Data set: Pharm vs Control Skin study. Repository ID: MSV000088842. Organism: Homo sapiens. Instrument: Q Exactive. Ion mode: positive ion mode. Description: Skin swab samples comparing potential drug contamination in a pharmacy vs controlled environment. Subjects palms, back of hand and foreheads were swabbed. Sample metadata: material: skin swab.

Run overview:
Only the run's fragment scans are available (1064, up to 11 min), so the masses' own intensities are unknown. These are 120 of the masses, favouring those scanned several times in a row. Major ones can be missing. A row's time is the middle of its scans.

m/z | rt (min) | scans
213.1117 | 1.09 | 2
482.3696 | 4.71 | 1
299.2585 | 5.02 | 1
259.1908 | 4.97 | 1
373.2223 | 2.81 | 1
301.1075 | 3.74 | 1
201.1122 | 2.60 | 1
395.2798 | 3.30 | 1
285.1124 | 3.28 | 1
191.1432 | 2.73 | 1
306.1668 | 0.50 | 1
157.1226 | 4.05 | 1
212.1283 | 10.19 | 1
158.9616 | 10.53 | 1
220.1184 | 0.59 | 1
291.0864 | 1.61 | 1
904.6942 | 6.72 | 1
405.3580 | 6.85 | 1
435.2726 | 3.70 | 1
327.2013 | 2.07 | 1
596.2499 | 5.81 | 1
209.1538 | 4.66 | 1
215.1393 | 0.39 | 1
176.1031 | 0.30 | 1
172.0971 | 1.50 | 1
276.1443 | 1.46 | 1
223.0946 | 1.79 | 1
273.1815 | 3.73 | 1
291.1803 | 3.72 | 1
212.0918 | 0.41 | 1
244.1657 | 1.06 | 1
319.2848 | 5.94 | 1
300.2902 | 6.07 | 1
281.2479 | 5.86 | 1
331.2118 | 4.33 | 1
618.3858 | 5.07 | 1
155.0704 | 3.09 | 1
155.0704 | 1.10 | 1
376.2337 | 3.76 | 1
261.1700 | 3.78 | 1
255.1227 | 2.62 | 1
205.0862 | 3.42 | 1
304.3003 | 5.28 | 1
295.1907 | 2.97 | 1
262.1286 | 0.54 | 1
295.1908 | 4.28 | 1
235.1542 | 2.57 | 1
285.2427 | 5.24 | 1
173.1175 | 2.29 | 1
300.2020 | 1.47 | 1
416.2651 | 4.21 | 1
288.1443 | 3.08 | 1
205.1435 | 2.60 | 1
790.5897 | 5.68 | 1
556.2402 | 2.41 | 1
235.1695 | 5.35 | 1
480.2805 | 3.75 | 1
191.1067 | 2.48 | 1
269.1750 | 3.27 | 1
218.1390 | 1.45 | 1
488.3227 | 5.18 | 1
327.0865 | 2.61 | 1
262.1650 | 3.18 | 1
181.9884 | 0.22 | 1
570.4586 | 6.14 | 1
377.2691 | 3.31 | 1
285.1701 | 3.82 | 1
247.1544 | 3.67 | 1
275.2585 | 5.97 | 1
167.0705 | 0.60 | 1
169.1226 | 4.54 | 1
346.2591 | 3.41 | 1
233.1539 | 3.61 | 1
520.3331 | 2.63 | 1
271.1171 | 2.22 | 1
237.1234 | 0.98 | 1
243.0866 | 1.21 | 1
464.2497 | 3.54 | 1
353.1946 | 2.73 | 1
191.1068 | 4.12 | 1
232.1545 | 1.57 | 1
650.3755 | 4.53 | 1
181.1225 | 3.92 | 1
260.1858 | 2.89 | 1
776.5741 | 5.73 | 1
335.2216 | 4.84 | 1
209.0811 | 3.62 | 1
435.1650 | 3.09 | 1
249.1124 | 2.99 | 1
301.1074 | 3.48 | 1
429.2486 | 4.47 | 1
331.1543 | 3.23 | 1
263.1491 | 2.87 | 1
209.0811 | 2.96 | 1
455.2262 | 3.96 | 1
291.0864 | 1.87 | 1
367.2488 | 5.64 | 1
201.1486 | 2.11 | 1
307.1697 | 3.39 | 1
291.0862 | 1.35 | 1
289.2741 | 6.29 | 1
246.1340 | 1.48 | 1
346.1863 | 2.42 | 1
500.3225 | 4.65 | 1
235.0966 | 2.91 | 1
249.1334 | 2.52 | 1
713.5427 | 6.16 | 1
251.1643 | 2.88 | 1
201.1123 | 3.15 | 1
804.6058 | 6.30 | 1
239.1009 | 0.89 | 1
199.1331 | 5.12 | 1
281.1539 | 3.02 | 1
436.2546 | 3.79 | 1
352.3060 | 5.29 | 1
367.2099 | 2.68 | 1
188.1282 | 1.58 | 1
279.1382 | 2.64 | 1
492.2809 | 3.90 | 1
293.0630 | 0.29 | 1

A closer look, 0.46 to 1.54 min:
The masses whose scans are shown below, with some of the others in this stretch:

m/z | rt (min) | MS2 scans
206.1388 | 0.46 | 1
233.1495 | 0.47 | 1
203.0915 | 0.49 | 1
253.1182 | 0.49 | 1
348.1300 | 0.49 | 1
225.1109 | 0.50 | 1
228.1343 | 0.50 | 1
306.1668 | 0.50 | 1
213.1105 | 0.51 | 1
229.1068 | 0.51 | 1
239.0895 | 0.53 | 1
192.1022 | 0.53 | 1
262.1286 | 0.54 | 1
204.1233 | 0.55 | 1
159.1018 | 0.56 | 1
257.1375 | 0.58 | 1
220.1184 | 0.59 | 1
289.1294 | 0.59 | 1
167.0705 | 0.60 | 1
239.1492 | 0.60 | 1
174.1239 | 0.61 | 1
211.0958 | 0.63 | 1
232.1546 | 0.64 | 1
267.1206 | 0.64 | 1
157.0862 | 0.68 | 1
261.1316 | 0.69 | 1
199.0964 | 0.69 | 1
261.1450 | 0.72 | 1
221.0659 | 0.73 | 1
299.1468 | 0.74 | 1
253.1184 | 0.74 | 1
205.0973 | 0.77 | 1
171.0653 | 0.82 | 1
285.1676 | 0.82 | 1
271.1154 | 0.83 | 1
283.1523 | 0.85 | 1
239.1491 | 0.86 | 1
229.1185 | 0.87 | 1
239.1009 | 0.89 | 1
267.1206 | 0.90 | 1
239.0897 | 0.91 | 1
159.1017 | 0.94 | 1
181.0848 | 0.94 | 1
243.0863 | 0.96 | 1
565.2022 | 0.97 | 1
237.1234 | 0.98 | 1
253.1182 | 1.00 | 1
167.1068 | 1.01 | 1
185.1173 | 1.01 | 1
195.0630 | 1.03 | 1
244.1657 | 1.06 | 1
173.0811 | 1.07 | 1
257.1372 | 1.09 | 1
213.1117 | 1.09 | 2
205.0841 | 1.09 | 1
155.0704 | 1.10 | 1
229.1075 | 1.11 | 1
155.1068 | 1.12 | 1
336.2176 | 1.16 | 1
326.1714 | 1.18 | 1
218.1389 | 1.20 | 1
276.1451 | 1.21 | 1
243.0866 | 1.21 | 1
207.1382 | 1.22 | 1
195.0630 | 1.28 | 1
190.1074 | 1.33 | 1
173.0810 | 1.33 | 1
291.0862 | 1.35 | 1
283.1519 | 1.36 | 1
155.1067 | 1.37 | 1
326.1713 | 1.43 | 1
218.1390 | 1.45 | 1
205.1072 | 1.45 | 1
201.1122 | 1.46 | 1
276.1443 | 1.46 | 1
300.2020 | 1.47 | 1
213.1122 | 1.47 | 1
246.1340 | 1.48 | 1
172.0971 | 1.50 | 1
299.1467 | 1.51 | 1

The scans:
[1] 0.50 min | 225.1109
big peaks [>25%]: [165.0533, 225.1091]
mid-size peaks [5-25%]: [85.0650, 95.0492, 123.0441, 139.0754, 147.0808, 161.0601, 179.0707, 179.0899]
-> Low-mass fragments fit 139.0754 C8H11O2+, 123.0441 C7H7O2+, 95.0492 C6H7O+, 85.0650 C5H9O+.

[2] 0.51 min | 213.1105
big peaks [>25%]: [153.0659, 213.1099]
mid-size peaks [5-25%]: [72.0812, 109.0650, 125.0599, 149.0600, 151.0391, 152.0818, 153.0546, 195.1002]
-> Losses from the precursor: H2O to 195.1002. Low-mass fragments fit 153.0659 C7H9N2O2+, 153.0546 C8H9O3+, 152.0818 C7H10N3O+, 125.0599 C7H9O2+, 72.0812 C4H10N+.

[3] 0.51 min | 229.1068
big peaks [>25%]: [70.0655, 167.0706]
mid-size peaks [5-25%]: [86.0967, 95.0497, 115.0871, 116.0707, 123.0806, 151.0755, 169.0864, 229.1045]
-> Losses from the precursor: C2H4O2 to 169.0864. Low-mass fragments fit 169.0864 C9H13O3+, 167.0706 C9H11O3+, 151.0755 C9H11O2+, 86.0967 C5H12N+, 70.0655 C4H8N+. Commonly read as 86.0967 (leucine or isoleucine immonium), 70.0655 (proline immonium), though other structures fit.

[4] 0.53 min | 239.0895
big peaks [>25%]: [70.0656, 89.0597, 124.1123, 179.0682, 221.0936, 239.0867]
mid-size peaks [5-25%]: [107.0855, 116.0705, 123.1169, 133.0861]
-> Losses from the precursor: C2H4O2 to 179.0682. Low-mass fragments fit 133.0861 C6H13O3+, 116.0705 C5H10NO2+, 107.0855 C8H11+, 89.0597 C4H9O2+, 70.0656 C4H8N+. Commonly read as 133.0861 (polyethylene glycol unit), 89.0597 (polyethylene glycol unit), 70.0656 (proline immonium), though other structures fit.

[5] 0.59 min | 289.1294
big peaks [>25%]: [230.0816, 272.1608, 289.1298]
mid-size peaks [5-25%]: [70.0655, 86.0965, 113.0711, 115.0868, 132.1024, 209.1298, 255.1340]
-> Ion C14H17N4O3+, likely [M+H]+ of C14H16N4O3; structure open. This scan alone may not settle the call.

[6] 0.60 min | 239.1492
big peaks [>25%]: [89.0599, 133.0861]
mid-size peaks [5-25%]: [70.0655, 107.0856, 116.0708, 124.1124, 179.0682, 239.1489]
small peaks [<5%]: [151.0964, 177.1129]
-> Low-mass fragments fit 133.0861 C6H13O3+, 124.1124 C8H14N+, 116.0708 C5H10NO2+, 89.0599 C4H9O2+, 70.0655 C4H8N+. Commonly read as 133.0861 (polyethylene glycol unit), 89.0599 (polyethylene glycol unit), 70.0655 (proline immonium), though other structures fit.

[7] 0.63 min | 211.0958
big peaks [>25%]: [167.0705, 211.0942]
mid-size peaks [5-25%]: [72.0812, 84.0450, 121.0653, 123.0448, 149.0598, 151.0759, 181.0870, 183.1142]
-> Low-mass fragments fit 167.0705 C9H11O3+, 151.0759 C9H11O2+, 121.0653 C8H9O+, 72.0812 C4H10N+.

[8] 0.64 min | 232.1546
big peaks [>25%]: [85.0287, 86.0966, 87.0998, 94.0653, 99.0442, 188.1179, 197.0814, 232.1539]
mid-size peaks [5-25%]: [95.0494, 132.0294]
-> Ion formula probably C11H22NO4+.
Ranked candidates for C11H22NO4 [M]+:
0.09 CCOC(=O)CC(C[N+](C)(C)C)OC(C)=O (in silico)
0.91 not listed

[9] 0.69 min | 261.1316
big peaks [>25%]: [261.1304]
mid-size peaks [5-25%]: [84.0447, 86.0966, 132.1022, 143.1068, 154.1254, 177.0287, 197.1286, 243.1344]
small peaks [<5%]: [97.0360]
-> Low-mass fragments fit 143.1068 C8H15O2+, 132.1022 C6H14NO2+, 86.0966 C5H12N+, 84.0447 C4H6NO+. Commonly read as 86.0966 (leucine or isoleucine immonium), 84.0447 (glutamate or glutamine fragment), though other structures fit.

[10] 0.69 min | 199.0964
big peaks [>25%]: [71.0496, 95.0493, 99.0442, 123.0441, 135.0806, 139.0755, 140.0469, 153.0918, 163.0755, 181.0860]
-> Ion C10H15O4+, likely [M+H]+ of C10H14O4; structure open. This scan alone may not settle the call.

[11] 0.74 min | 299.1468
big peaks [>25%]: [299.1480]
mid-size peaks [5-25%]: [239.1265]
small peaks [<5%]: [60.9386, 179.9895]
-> Ion formula probably C13H24NaO6+.

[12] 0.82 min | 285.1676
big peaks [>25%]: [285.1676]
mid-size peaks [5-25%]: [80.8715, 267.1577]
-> Ion formula probably C13H26NaO5+. This scan alone may not settle the call.

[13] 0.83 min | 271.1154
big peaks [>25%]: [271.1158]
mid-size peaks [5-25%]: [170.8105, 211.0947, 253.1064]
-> Ion formula C11H20NaO6+; adduct and structure open.

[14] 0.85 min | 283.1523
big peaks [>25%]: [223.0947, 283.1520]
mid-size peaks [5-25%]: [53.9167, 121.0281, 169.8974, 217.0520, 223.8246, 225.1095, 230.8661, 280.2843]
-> Ion formula probably C13H24NaO5+. This scan alone may not settle the call.

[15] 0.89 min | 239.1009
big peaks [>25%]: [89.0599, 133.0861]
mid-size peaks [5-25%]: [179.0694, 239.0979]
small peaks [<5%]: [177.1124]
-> Ion C9H16N2NaO4+, likely [M+Na]+ of C9H16N2O4; structure open.

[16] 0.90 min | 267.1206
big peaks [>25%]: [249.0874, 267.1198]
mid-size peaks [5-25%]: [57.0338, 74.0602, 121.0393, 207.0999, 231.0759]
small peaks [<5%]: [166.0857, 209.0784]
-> Ion formula probably C12H20NaO5+.

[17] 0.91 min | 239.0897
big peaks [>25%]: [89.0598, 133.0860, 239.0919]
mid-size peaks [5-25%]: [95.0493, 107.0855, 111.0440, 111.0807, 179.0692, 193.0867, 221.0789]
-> Ion C10H16NaO5+, likely [M+Na]+ of C10H16O5; structure open.

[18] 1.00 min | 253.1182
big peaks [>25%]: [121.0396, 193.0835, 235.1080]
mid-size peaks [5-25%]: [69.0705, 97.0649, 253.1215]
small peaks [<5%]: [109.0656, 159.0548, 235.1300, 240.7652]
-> Ion formula probably C12H17N2O4+.
Ranked candidates for C12H16N2O4 [M+H]+:
0.10 6-[(2-oxo-1H-pyridine-3-carbonyl)amino]hexanoic acid, O=C(O)CCCCCNC(=O)c1ccc[nH]c1=O
0.90 not listed

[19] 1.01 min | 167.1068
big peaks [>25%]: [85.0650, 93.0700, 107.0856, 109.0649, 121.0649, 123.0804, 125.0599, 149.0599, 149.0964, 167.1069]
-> Ion formula C10H15O2+; adduct and structure open. Possibly formed in the source.

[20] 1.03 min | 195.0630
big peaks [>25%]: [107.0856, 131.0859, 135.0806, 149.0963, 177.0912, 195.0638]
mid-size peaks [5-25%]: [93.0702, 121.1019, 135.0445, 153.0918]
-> Low-mass fragments fit 93.0702 C7H9+.

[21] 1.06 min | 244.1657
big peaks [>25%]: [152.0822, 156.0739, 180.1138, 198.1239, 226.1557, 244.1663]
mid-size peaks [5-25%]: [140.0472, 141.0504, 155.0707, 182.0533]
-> Ion formula probably C11H22N3O3+. This spectrum alone may not be enough to confirm it.

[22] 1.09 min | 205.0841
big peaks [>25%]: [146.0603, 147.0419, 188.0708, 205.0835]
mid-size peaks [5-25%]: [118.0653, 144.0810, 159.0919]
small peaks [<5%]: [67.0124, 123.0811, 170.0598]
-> Low-mass fragments fit 159.0919 C10H11N2+.

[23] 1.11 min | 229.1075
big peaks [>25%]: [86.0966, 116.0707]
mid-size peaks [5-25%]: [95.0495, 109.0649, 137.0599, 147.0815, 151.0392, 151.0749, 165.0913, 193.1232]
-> Losses from the precursor: CH2O2 + H2O to 165.0913. Low-mass fragments fit 165.0913 C10H13O2+, 137.0599 C8H9O2+, 109.0649 C7H9O+, 95.0495 C6H7O+, 86.0966 C5H12N+. Commonly read as 86.0966 (leucine or isoleucine immonium), though other structures fit.

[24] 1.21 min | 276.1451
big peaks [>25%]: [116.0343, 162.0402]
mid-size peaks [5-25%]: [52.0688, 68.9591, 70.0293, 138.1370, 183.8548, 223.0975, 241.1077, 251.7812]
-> Ion C12H22NO6+, likely [M+H]+ of C12H21NO6; structure open. Likely class: Carboxylic acids and derivatives.

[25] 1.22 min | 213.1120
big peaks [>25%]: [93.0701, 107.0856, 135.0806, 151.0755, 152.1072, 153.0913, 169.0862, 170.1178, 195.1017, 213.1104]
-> Ion formula C11H17O4+; adduct and structure open.

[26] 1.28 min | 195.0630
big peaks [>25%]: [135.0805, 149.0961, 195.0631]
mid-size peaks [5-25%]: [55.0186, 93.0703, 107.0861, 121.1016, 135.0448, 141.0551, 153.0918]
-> Ion formula probably C8H12NaO4+.

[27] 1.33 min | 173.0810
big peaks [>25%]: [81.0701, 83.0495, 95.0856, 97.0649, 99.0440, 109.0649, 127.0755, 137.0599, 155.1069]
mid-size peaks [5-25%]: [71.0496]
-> Ion formula C8H13O4+; adduct and structure open.

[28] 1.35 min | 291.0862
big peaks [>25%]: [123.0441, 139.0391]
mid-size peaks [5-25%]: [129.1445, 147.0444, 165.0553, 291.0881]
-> [M+H]+ of C15H14O6, probably epicatechin, Oc1cc(O)c2c(c1)OC(c1ccc(O)c(O)c1)C(O)C2. Likely class: Flavonoids.
Ranked candidates for C15H14O6 [M+H]+:
0.83 epicatechin, Oc1cc(O)c2c(c1)OC(c1ccc(O)c(O)c1)C(O)C2
0.17 not listed

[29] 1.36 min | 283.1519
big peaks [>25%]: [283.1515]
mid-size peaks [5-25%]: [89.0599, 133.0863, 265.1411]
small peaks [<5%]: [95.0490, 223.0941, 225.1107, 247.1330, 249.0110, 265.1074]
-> Ion C13H24NaO5+, likely [M+Na]+ of C13H24O5; structure open.

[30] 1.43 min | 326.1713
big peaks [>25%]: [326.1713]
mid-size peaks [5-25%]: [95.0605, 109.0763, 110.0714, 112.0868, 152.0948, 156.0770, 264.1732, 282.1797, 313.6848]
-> Ion C15H24N3O5+, likely [M+H]+ of C15H23N3O5; structure open.
Ranked candidates for C15H23N3O5 [M+H]+:
0.18 O=C(O)CCCCCCCC(=O)NC(Cc1cnc[nH]1)C(=O)O (in silico)
0.82 not listed

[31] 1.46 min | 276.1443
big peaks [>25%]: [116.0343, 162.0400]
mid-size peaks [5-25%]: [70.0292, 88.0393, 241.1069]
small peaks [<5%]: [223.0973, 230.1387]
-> Ion C12H22NO6+, likely [M+H]+ of C12H21NO6; structure open.

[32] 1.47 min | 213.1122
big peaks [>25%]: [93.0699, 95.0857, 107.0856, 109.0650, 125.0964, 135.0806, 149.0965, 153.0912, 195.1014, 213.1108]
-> Ion formula C11H17O4+; adduct and structure open. This scan alone may not settle the call.

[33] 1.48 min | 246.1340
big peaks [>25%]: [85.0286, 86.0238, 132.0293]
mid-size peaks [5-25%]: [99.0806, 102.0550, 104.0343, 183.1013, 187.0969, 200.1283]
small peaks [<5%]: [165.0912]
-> Ion C11H20NO5+, likely [M+H]+ of C11H19NO5; structure open.
Ranked candidates for C11H19NO5 [M+H]+:
0.12 CCCCCC(=O)CC(NCC(=O)O)C(=O)O (in silico)
0.88 not listed

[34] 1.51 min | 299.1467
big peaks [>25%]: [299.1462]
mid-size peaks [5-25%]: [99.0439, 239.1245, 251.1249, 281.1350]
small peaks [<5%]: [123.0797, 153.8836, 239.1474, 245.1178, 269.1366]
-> Ion C13H24NaO6+, likely [M+Na]+ of C13H24O6; structure open.

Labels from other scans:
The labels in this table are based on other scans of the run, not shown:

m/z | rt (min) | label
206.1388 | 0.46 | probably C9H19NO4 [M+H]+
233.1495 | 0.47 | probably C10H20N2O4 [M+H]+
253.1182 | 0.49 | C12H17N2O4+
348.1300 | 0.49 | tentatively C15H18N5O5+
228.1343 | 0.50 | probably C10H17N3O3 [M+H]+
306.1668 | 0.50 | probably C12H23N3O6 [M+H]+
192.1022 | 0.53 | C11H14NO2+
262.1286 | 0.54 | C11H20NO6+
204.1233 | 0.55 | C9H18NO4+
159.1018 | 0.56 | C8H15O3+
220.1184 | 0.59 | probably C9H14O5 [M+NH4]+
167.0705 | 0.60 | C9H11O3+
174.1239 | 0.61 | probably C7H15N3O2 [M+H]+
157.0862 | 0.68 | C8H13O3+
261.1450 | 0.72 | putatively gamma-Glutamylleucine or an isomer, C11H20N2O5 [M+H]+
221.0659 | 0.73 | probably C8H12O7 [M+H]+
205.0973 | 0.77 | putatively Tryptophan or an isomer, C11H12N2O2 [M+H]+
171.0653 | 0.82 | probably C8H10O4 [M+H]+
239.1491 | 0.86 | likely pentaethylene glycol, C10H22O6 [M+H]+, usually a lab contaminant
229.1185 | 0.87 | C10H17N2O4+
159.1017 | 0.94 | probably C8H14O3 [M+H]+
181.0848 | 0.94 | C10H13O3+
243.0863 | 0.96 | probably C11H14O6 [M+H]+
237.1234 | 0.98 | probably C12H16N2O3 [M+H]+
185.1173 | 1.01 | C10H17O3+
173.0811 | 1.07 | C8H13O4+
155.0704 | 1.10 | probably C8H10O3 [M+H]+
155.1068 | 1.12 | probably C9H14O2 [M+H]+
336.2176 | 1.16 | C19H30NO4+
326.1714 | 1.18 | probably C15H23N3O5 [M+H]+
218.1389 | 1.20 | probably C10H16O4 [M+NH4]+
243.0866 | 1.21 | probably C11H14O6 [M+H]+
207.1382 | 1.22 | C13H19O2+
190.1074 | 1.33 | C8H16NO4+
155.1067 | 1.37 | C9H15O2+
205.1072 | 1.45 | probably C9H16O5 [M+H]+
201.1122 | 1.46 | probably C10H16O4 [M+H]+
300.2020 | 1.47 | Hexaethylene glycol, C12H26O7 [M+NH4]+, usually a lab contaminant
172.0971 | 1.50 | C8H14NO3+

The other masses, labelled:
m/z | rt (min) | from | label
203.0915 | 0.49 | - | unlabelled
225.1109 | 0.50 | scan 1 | unlabelled
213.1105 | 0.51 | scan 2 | unlabelled
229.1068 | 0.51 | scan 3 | unlabelled
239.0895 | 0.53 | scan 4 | unlabelled
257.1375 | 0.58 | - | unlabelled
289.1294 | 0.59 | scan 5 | probably C14H16N4O3 [M+H]+
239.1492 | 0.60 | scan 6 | unlabelled
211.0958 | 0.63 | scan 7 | unlabelled
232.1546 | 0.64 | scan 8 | tentatively C11H22NO4+
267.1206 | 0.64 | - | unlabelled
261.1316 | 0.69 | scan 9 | unlabelled
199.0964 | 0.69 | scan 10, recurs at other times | probably C10H14O4 [M+H]+ (perhaps background, or a peak's tail)
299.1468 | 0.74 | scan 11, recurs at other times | tentatively C13H24NaO6+ (perhaps background, or a peak's tail)
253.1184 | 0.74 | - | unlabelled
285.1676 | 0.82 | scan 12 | tentatively C13H26NaO5+
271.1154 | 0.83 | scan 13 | probably C11H20NaO6+
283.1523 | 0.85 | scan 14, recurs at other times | tentatively C13H24NaO5+ (perhaps background, or a peak's tail)
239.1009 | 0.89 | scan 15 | probably C9H16N2O4 [M+Na]+
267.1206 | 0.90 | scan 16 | tentatively C12H20NaO5+
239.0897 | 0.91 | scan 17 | probably C10H16O5 [M+Na]+
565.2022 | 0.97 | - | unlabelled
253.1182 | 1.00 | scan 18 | tentatively C12H17N2O4+
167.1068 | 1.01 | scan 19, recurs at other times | C10H15O2+ (perhaps background, or a peak's tail)
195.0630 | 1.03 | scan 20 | unlabelled
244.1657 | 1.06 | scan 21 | tentatively C11H22N3O3+
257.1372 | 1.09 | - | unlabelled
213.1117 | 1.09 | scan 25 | C11H17O4+
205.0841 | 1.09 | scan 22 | unlabelled
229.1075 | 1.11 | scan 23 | unlabelled
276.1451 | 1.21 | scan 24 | probably C12H21NO6 [M+H]+
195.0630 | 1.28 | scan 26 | tentatively C8H12NaO4+
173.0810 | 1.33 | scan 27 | C8H13O4+
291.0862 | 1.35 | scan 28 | likely epicatechin, C15H14O6 [M+H]+
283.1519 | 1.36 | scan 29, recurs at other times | probably C13H24O5 [M+Na]+ (perhaps background, or a peak's tail)
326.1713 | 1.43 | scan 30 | probably C15H23N3O5 [M+H]+
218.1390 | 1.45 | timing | probably [M+NH4]+ of the molecule that gives 201.1122 (C10H16O4)
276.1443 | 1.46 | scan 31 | probably C12H21NO6 [M+H]+
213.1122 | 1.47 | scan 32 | probably C11H17O4+
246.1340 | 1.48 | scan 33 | probably C11H19NO5 [M+H]+
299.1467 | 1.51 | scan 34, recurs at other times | probably C13H24O6 [M+Na]+ (perhaps background, or a peak's tail)

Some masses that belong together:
- At 1.46 min, 2 masses probably come from one molecule, C10H16O4: 201.1122 [M+H]+ and 218.1390 [M+NH4]+.